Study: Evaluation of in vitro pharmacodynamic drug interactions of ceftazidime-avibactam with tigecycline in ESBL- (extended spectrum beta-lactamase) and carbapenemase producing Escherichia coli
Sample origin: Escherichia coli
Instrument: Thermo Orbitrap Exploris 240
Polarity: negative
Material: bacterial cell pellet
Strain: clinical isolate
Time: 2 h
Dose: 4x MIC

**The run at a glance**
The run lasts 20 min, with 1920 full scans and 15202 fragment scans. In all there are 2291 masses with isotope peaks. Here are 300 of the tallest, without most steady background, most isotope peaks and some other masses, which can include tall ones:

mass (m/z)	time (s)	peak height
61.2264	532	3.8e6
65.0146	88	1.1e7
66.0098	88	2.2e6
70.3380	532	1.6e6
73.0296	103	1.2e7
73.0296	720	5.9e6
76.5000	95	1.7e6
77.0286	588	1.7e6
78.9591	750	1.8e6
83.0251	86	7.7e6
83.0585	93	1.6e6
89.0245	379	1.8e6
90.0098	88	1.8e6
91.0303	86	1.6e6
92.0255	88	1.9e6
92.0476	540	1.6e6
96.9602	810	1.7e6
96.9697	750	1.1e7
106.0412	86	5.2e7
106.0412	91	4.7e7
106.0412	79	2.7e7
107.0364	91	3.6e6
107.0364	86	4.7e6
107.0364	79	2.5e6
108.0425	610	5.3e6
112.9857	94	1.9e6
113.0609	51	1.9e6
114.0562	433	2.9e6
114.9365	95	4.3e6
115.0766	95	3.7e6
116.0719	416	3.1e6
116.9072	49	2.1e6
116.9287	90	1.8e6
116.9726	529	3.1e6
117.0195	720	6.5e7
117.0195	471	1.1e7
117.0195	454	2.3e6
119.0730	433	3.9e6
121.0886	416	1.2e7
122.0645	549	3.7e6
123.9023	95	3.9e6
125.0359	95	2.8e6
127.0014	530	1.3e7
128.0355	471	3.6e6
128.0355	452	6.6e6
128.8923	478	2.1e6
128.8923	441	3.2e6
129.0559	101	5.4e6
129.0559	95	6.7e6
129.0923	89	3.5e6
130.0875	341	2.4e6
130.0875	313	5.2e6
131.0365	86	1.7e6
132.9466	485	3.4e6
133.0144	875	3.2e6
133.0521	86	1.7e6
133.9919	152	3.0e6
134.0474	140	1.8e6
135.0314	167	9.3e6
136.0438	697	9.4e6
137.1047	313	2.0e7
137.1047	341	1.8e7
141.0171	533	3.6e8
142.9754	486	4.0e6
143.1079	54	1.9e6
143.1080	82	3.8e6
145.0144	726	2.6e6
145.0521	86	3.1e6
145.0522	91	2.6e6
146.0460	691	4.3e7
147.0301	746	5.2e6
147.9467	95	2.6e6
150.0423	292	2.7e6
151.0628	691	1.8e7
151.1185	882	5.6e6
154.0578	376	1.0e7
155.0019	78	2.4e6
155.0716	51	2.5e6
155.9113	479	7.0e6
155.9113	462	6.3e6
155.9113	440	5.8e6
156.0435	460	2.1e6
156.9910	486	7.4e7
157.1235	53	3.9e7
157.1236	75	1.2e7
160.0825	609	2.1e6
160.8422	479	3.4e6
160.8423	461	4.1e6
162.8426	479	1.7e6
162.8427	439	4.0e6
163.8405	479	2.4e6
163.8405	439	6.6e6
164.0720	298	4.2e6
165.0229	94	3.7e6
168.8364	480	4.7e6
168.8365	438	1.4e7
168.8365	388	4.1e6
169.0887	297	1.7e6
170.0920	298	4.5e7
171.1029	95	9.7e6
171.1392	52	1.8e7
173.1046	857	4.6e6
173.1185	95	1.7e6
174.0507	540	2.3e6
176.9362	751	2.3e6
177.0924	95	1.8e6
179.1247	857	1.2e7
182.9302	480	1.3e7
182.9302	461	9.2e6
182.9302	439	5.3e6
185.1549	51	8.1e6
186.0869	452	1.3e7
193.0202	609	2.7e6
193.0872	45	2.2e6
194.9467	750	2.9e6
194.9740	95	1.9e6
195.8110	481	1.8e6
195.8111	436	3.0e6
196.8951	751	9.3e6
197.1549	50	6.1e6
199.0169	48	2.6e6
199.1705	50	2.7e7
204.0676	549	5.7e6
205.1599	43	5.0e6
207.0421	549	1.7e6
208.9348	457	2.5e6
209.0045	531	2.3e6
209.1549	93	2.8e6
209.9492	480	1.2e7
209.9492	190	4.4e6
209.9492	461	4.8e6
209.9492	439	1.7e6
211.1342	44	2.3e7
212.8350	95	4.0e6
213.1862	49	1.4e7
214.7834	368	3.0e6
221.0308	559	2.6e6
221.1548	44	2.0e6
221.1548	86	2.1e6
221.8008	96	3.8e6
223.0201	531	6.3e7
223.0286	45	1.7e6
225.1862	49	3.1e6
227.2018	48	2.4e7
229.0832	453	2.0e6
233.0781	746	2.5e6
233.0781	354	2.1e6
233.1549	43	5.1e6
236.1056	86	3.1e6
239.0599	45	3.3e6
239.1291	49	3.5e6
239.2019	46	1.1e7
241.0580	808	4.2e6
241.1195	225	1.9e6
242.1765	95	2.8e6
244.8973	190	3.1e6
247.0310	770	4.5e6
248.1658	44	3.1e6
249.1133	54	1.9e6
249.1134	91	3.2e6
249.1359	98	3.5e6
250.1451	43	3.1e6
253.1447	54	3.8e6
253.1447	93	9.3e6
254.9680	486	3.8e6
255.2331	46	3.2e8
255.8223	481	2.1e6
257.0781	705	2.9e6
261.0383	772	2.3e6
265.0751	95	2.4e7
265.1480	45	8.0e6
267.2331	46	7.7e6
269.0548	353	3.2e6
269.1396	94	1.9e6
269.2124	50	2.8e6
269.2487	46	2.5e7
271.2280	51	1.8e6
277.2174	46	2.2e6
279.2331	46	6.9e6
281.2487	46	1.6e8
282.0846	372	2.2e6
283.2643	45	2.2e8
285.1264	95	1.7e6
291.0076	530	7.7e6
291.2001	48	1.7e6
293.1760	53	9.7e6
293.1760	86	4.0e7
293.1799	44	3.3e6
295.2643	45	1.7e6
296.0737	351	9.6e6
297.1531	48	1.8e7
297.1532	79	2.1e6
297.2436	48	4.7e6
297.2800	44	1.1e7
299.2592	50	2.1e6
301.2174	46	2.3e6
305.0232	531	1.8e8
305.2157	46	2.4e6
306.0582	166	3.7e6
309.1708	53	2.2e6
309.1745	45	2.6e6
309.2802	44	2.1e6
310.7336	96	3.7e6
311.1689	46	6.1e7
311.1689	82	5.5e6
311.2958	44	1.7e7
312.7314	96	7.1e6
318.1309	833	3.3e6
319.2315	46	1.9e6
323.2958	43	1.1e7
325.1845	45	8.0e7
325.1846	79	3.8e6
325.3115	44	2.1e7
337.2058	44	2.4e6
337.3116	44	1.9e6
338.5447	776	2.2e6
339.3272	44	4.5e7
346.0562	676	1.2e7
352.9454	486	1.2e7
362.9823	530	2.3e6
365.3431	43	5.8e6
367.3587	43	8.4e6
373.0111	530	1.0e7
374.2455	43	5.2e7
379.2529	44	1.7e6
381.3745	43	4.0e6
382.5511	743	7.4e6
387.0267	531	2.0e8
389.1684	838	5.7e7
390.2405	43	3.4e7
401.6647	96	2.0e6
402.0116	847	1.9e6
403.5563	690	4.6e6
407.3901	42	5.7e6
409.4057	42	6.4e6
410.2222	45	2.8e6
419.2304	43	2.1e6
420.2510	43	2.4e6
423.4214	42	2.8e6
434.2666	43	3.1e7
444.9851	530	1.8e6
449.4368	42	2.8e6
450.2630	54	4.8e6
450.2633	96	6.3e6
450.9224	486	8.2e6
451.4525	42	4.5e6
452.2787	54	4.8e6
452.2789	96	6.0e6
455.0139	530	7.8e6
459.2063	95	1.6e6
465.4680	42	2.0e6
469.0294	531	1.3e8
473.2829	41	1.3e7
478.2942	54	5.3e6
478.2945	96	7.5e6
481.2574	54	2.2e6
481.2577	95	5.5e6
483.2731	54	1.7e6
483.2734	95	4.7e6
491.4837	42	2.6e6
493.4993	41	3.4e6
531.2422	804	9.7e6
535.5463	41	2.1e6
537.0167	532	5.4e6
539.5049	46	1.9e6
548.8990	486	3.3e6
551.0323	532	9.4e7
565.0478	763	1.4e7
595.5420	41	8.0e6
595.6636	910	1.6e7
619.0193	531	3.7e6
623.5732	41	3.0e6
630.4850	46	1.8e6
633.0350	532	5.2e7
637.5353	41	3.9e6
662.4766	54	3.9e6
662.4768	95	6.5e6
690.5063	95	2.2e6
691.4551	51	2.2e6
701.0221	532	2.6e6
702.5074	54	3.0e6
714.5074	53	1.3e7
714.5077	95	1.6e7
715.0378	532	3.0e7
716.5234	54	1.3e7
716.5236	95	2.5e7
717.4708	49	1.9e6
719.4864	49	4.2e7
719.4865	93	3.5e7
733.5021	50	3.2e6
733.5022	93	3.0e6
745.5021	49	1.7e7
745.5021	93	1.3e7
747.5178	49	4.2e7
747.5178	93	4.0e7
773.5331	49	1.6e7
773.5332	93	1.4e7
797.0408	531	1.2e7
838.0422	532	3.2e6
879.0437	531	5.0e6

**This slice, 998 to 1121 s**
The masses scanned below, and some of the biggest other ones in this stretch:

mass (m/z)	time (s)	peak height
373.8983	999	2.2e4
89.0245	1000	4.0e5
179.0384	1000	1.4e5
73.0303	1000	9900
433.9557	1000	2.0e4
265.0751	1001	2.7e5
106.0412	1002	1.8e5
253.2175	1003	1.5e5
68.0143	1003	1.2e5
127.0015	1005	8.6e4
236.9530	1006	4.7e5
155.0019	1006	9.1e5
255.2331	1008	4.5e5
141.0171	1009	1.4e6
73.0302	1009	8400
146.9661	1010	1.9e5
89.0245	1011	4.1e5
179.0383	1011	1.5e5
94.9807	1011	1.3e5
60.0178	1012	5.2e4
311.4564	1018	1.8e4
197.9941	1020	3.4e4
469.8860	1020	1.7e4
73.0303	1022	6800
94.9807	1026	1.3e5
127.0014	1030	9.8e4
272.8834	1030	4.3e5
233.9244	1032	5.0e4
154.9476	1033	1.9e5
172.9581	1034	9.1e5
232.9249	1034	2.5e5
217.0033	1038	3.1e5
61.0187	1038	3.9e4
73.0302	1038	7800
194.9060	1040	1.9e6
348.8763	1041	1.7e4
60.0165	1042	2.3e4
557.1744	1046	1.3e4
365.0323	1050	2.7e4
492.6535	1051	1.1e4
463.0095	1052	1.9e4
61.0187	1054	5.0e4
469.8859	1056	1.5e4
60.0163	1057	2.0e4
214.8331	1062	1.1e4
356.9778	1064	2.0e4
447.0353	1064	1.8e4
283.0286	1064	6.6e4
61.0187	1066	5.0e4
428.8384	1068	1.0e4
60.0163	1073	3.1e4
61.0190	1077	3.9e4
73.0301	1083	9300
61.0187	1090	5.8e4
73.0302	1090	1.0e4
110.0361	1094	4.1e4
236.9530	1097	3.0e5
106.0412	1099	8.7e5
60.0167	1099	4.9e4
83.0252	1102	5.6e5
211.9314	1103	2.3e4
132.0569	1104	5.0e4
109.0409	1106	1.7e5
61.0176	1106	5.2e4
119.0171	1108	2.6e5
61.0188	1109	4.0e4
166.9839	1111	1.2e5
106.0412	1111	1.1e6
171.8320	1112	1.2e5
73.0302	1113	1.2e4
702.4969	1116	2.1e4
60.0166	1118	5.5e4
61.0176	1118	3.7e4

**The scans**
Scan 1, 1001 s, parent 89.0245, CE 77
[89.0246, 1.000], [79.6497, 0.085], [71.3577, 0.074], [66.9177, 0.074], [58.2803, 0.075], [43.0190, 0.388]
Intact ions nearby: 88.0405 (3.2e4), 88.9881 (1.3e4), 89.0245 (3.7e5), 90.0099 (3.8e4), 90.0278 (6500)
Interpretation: The ion is C3H5O3-. A better scan would help confirm this.
Peak assignments:
  m/z 89.0246 precursor
  m/z 43.0190 C2H3O- (CH2O2 lost)

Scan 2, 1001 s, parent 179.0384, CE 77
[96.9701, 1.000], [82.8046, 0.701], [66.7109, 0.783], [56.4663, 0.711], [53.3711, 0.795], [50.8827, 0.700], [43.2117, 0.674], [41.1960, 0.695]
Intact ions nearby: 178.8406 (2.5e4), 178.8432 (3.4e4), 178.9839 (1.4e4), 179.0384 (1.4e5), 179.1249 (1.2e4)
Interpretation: Ion formula probably C6H11O4S-. A better scan would help confirm this. Much of the strong signal is not assigned to this ion.

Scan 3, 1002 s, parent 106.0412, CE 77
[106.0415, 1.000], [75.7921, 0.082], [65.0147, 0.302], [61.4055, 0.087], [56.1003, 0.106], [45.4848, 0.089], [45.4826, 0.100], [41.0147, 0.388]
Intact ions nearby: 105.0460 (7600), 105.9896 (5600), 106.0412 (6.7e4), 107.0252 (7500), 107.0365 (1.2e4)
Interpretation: Ion C5H4N3-, likely [M-H]- of C5H5N3; structure open.
Peak assignments:
  m/z 106.0415 precursor
  m/z 65.0147 C3HN2- (C2H3N lost)
Candidates for C5H5N3 [M-H]-, with the chance of each:
  0.10 5-ethynyl-1H-imidazol-2-amine, C#Cc1cnc(N)[nH]1
  0.04 CC(CC#N)=NC#N (in silico)
  0.86 none of these

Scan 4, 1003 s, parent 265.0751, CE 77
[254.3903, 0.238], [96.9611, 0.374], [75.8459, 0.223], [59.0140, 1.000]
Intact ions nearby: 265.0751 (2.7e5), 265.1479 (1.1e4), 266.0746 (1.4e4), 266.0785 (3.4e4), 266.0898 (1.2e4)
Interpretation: Ion formula probably C10H17O6S-. A better scan would help confirm this.
Peak assignments:
  m/z 96.9611 HO4S-
  m/z 59.0140 C2H3O2-

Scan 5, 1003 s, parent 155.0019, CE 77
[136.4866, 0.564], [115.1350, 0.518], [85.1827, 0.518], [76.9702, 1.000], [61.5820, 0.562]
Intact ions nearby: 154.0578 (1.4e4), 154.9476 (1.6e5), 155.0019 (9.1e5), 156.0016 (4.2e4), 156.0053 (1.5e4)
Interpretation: The ion is C3H7O5S-. A better scan would help confirm this.

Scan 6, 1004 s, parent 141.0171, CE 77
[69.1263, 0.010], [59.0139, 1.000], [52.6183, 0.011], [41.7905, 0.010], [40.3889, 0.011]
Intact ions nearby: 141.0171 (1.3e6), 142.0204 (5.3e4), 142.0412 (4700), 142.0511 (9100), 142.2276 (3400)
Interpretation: Ion formula probably C4H6NaO4-. This ion alone may not settle the call.
Peak assignments:
  m/z 59.0139 C2H3O2- (C2H3NaO2 lost)

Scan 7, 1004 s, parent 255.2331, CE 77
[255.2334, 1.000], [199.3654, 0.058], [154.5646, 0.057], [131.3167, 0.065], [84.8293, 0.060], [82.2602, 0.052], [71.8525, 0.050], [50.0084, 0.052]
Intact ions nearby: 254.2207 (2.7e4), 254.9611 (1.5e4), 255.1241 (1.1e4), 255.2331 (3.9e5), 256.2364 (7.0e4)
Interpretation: The ion is C16H31O2-. A better scan would help confirm this.

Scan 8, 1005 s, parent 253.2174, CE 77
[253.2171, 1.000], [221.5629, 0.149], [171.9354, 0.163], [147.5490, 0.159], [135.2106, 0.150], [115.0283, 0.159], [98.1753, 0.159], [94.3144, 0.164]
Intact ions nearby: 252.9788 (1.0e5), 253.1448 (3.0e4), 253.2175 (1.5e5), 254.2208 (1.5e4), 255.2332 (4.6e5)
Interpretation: The ion is C16H29O2-. A better scan would help confirm this. Much of the strong signal is not assigned to this ion.

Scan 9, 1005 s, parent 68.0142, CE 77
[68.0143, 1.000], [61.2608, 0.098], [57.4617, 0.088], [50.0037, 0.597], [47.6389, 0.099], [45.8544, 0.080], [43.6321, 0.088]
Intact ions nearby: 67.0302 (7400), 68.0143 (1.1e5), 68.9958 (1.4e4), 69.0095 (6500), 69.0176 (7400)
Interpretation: Ion C3H2NO-, likely [M-H]- of C3H3NO; structure open. A better scan would help confirm this.
Peak assignments:
  m/z 68.0143 precursor
  m/z 50.0037 C3N- (H2O lost)

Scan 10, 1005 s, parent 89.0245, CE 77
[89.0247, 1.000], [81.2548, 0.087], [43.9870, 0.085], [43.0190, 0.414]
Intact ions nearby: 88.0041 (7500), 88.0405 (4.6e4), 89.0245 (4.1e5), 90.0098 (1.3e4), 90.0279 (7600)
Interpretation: The ion is C3H5O3-. A better scan would help confirm this.
Peak assignments:
  m/z 89.0247 precursor
  m/z 43.0190 C2H3O- (CH2O2 lost)

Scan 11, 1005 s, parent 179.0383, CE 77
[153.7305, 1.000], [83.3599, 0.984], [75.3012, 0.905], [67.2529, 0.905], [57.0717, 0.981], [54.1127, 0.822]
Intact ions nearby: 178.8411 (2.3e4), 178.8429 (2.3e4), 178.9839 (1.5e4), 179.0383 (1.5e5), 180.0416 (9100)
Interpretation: Ion formula probably C6H11O4S-. A better scan would help confirm this. Much of the strong signal is not assigned to this ion.

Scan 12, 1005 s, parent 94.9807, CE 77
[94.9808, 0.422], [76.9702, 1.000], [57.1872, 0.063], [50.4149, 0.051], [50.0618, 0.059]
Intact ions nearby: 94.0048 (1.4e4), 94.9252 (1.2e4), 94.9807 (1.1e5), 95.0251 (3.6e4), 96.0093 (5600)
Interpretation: The ion is CH3O3S-. A better scan would help confirm this.
Peak assignments:
  m/z 94.9808 precursor
  m/z 76.9702 CHO2S- (H2O lost)
Candidates for CH4O3S [M-H]-, with the chance of each:
  0.22 Methanesulfonic acid, CS(=O)(=O)O
  0.05 C=S(=O)(O)O
  0.03 hydroxymethanesulfinic acid, O=S(O)CO
  0.70 none of these

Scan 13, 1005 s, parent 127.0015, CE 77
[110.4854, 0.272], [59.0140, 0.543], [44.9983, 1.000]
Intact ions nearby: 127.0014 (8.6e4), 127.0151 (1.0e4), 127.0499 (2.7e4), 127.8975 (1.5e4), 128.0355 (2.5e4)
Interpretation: Likely salt cluster ion: C3H4O4Na-.

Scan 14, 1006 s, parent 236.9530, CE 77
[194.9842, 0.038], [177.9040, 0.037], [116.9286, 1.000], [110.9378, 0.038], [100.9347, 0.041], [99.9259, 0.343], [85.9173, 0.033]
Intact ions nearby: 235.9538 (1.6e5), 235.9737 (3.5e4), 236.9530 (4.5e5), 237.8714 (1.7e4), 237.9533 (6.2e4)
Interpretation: Reads as inorganic or metal-containing ion. A better scan would help confirm this.

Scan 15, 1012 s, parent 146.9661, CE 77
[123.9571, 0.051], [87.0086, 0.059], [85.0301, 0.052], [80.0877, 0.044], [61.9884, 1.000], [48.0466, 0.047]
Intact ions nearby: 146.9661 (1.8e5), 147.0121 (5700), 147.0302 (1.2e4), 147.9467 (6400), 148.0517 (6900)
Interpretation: No annotation.

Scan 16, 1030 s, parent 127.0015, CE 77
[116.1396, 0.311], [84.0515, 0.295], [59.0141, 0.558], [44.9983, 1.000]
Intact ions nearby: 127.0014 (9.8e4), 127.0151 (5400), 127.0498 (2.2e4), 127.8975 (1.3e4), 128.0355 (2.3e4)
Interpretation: Likely salt cluster ion: C3H4O4Na-. A better scan would help confirm this.

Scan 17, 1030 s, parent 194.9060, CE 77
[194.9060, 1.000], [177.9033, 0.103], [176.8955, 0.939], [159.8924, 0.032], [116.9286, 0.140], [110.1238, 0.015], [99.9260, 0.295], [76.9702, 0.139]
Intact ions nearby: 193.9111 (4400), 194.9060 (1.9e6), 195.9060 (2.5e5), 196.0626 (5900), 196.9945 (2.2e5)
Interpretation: Reads as inorganic or metal-containing ion.

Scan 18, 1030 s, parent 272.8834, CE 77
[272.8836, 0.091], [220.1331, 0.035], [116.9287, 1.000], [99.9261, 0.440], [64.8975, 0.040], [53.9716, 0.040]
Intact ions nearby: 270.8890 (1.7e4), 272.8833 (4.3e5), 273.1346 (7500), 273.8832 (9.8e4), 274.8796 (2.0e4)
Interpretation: Reads as inorganic or metal-containing ion. A better scan would help confirm this.

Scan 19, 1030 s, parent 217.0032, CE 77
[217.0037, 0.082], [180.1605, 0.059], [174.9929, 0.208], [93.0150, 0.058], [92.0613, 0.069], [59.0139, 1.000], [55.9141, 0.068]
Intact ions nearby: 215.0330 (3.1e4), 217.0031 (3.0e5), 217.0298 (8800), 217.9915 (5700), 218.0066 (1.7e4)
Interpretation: Ranked ion formulas (unconfirmed): C4H11O6P2-, score 0.12. Neutral losses: C2H2O to 174.9929.

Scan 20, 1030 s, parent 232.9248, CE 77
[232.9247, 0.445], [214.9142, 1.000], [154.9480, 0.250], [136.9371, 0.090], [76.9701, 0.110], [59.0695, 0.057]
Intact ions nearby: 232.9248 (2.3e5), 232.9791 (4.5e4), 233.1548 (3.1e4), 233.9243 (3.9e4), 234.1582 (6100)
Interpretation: Reads as inorganic or metal-containing ion.

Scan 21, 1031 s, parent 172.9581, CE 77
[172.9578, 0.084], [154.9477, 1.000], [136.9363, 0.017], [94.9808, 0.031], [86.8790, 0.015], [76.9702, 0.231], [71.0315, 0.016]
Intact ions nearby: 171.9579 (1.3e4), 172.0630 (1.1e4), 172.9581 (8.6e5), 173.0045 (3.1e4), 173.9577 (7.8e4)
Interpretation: Ion formula probably C2H5O5S2-. This ion alone may not settle the call.
Peak assignments:
  m/z 172.9578 precursor
  m/z 154.9477 C2H3O4S2- (H2O lost)
  m/z 76.9702 CHO2S- (CH4O3S lost)

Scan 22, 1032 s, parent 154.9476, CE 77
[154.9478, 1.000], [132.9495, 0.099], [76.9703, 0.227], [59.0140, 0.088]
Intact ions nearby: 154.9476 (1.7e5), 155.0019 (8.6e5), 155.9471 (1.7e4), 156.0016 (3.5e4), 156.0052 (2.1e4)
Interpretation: The ion is C2H3O4S2-. A better scan would help confirm this. The spectrum may be mixed.
Peak assignments:
  m/z 154.9478 precursor
  m/z 76.9703 CHO2S- (CH2O2S lost)
  m/z 59.0140 C2H3O2- (O2S2 lost)

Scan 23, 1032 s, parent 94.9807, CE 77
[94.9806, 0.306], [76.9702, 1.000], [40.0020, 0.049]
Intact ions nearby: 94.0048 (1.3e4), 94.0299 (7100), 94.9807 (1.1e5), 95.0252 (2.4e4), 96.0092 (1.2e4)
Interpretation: The ion is CH3O3S-. A better scan would help confirm this.
Peak assignments:
  m/z 94.9806 precursor
  m/z 76.9702 CHO2S- (H2O lost)
Candidates for CH4O3S [M-H]-, with the chance of each:
  0.23 Methanesulfonic acid, CS(=O)(=O)O
  0.03 C=S(=O)(O)O
  0.74 none of these

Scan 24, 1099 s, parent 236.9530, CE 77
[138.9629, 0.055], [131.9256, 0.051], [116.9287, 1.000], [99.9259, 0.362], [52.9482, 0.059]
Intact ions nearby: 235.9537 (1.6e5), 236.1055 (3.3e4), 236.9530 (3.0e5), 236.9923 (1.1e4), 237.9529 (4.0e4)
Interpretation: Reads as inorganic or metal-containing ion. A better scan would help confirm this.

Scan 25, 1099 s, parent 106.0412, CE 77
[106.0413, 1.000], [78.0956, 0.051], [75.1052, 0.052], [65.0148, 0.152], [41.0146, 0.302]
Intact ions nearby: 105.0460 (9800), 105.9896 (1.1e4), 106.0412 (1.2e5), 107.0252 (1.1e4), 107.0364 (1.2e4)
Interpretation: Ion C5H4N3-, likely [M-H]- of C5H5N3; structure open.
Peak assignments:
  m/z 106.0413 precursor
  m/z 65.0148 C3HN2- (C2H3N lost)

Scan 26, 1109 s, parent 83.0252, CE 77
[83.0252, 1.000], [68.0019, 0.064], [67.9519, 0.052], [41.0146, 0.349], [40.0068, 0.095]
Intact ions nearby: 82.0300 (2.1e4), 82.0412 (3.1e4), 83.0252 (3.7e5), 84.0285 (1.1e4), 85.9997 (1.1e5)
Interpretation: Ion C3H3N2O-, likely [M-H]- of C3H4N2O; structure open.
Peak assignments:
  m/z 83.0252 precursor
  m/z 68.0019 C2N2O-•
Candidates for C3H4N2O [M-H]-, with the chance of each:
  0.43 N-cyanoacetamide, CC(=O)NC#N
  0.57 none of these

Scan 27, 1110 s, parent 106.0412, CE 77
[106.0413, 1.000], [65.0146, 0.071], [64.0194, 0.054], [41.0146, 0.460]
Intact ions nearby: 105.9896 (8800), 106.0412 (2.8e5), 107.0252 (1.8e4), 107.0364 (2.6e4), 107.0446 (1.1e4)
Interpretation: Ion C5H4N3-, likely [M-H]- of C5H5N3; structure open.
Peak assignments:
  m/z 106.0413 precursor
  m/z 65.0146 C3HN2- (C2H3N lost)
  m/z 64.0194 C4H2N- (CH2N2 lost)
Candidates for C5H5N3 [M-H]-, with the chance of each:
  0.10 5-ethynyl-1H-imidazol-2-amine, C#Cc1cnc(N)[nH]1
  0.04 CC(CC#N)=NC#N (in silico)
  0.86 none of these

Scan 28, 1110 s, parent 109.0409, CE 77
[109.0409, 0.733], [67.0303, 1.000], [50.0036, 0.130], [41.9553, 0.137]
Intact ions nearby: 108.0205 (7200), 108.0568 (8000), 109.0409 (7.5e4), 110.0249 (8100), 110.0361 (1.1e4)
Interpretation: Ion C5H5N2O-, likely [M-H]- of C5H6N2O; structure open.
Peak assignments:
  m/z 109.0409 precursor
  m/z 67.0303 C3H3N2- (C2H2O lost)
  m/z 50.0036 C3N- (C2H5NO lost)
Candidates for C5H6N2O [M-H]-, with the chance of each:
  0.30 1-Acetylimidazole, CC(=O)n1ccnc1
  0.70 none of these

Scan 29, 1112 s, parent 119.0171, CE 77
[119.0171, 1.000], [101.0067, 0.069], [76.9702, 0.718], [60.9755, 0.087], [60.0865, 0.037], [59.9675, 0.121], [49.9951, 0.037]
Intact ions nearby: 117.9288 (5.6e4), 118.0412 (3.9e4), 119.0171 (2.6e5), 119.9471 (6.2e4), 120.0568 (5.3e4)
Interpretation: Ion formula probably C4H7O2S-. Class: Sulfonyls.
Peak assignments:
  m/z 119.0171 precursor
  m/z 101.0067 C4H5OS- (H2O lost)
  m/z 76.9702 CHO2S- (C3H6 lost)
  m/z 60.9755 CHOS- (C3H6O lost)

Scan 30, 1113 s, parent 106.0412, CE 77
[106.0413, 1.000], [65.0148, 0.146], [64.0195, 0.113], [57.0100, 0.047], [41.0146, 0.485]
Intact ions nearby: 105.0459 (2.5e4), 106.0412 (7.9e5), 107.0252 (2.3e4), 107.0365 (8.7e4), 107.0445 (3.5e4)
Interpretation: The ion is C5H4N3-.
Peak assignments:
  m/z 106.0413 precursor
  m/z 65.0148 C3HN2- (C2H3N lost)
  m/z 64.0195 C4H2N- (CH2N2 lost)

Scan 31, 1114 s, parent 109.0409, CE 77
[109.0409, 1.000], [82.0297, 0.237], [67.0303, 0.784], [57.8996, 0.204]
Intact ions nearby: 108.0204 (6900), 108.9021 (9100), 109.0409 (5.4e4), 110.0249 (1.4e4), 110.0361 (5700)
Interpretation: Ion C5H5N2O-, likely [M-H]- of C5H6N2O; structure open.
Peak assignments:
  m/z 109.0409 precursor
  m/z 82.0297 C4H4NO- (HCN lost)
  m/z 67.0303 C3H3N2- (C2H2O lost)
Candidates for C5H6N2O [M-H]-, with the chance of each:
  0.36 1-Acetylimidazole, CC(=O)n1ccnc1
  0.07 N-(1-cyanoethenyl)acetamide, C=C(C#N)NC(C)=O
  0.57 none of these

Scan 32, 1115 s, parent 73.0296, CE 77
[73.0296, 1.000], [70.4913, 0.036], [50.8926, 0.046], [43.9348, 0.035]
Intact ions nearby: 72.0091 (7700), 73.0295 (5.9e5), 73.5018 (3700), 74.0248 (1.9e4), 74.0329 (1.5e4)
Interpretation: The ion is C3H5O2-. A better scan would help confirm this.

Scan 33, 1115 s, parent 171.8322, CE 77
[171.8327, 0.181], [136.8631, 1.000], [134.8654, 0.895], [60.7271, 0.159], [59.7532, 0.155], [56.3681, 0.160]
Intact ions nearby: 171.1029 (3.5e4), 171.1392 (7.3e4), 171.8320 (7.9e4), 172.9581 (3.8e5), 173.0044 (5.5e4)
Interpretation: Reads as inorganic or metal-containing ion. A better scan would help confirm this.

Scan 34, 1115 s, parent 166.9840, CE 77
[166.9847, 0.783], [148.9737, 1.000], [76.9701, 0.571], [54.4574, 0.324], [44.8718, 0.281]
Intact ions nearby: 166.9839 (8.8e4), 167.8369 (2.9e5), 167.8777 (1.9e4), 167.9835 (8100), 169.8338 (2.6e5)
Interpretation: Reads as inorganic or metal-containing ion.

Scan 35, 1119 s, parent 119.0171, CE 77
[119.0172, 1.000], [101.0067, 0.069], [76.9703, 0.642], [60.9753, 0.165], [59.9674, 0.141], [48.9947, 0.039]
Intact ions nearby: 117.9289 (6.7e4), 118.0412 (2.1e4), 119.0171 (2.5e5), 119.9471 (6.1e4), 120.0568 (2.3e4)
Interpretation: Ion formula probably C4H7O2S-.
Peak assignments:
  m/z 119.0172 precursor
  m/z 101.0067 C4H5OS- (H2O lost)
  m/z 76.9703 CHO2S- (C3H6 lost)
  m/z 60.9753 CHOS- (C3H6O lost)

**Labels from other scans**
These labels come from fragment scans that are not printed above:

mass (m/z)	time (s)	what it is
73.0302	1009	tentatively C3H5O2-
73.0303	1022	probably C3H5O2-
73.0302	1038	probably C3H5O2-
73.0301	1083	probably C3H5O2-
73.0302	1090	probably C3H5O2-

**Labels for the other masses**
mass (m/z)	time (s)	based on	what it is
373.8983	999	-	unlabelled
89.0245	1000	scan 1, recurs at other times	probably C3H5O3- (perhaps background, or a peak's tail)
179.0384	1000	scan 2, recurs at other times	tentatively C6H11O4S- (the spectrum may be mixed) (perhaps background, or a peak's tail)
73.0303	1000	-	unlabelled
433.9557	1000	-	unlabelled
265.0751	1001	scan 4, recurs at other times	tentatively C10H17O6S- (perhaps background, or a peak's tail)
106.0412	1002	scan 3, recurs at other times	probably C5H5N3 [M-H]- (perhaps background, or a peak's tail)
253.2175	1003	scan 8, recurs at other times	probably C16H29O2- (the spectrum may be mixed) (perhaps background, or a peak's tail)
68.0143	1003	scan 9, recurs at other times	probably C3H3NO [M-H]- (perhaps background, or a peak's tail)
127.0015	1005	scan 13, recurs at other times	probably a salt cluster ion (perhaps background, or a peak's tail)
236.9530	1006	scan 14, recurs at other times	probably an inorganic or metal-containing ion (perhaps background, or a peak's tail)
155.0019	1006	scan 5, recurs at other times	probably C3H7O5S- (perhaps background, or a peak's tail)
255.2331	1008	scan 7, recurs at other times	probably C16H31O2- (perhaps background, or a peak's tail)
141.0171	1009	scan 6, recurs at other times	tentatively C4H6NaO4- (perhaps background, or a peak's tail)
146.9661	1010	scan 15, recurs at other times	unlabelled (perhaps background, or a peak's tail)
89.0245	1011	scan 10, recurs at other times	probably C3H5O3- (perhaps background, or a peak's tail)
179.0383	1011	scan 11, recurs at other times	tentatively C6H11O4S- (the spectrum may be mixed) (perhaps background, or a peak's tail)
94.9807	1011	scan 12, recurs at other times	probably CH3O3S- (perhaps background, or a peak's tail)
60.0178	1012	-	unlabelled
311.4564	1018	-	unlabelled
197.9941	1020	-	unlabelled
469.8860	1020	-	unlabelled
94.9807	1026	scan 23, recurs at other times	probably CH3O3S- (perhaps background, or a peak's tail)
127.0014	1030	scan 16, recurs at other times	probably a salt cluster ion (perhaps background, or a peak's tail)
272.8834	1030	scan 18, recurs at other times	probably an inorganic or metal-containing ion (perhaps background, or a peak's tail)
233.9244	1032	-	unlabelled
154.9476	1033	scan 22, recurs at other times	probably C2H3O4S2- (the spectrum may be mixed) (perhaps background, or a peak's tail)
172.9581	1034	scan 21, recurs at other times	tentatively C2H5O5S2- (perhaps background, or a peak's tail)
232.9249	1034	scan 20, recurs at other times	probably an inorganic or metal-containing ion (perhaps background, or a peak's tail)
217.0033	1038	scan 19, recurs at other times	unlabelled (perhaps background, or a peak's tail)
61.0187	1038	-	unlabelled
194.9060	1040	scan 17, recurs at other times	probably an inorganic or metal-containing ion (perhaps background, or a peak's tail)
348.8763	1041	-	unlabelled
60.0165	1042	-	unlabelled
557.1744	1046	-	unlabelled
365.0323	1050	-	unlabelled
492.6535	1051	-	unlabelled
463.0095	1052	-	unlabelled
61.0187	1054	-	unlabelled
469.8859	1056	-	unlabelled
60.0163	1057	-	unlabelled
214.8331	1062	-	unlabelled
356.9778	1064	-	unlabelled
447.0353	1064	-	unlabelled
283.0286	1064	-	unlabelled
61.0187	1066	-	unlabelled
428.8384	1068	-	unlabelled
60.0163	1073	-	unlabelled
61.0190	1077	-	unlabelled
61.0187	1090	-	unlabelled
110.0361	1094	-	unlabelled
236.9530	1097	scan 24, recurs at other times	probably an inorganic or metal-containing ion (perhaps background, or a peak's tail)
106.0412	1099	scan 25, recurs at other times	probably C5H5N3 [M-H]- (perhaps background, or a peak's tail)
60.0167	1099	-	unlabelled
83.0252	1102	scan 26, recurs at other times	probably C3H4N2O [M-H]- (perhaps background, or a peak's tail)
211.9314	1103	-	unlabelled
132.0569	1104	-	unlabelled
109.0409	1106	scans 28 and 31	probably C5H6N2O [M-H]-
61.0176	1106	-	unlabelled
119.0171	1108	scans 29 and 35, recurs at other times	tentatively C4H7O2S- (perhaps background, or a peak's tail)
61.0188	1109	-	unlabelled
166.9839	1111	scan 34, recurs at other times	probably an inorganic or metal-containing ion (perhaps background, or a peak's tail)
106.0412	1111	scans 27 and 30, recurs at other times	probably C5H5N3 [M-H]- (perhaps background, or a peak's tail)
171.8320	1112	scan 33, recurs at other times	probably an inorganic or metal-containing ion (perhaps background, or a peak's tail)
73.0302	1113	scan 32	probably C3H5O2-
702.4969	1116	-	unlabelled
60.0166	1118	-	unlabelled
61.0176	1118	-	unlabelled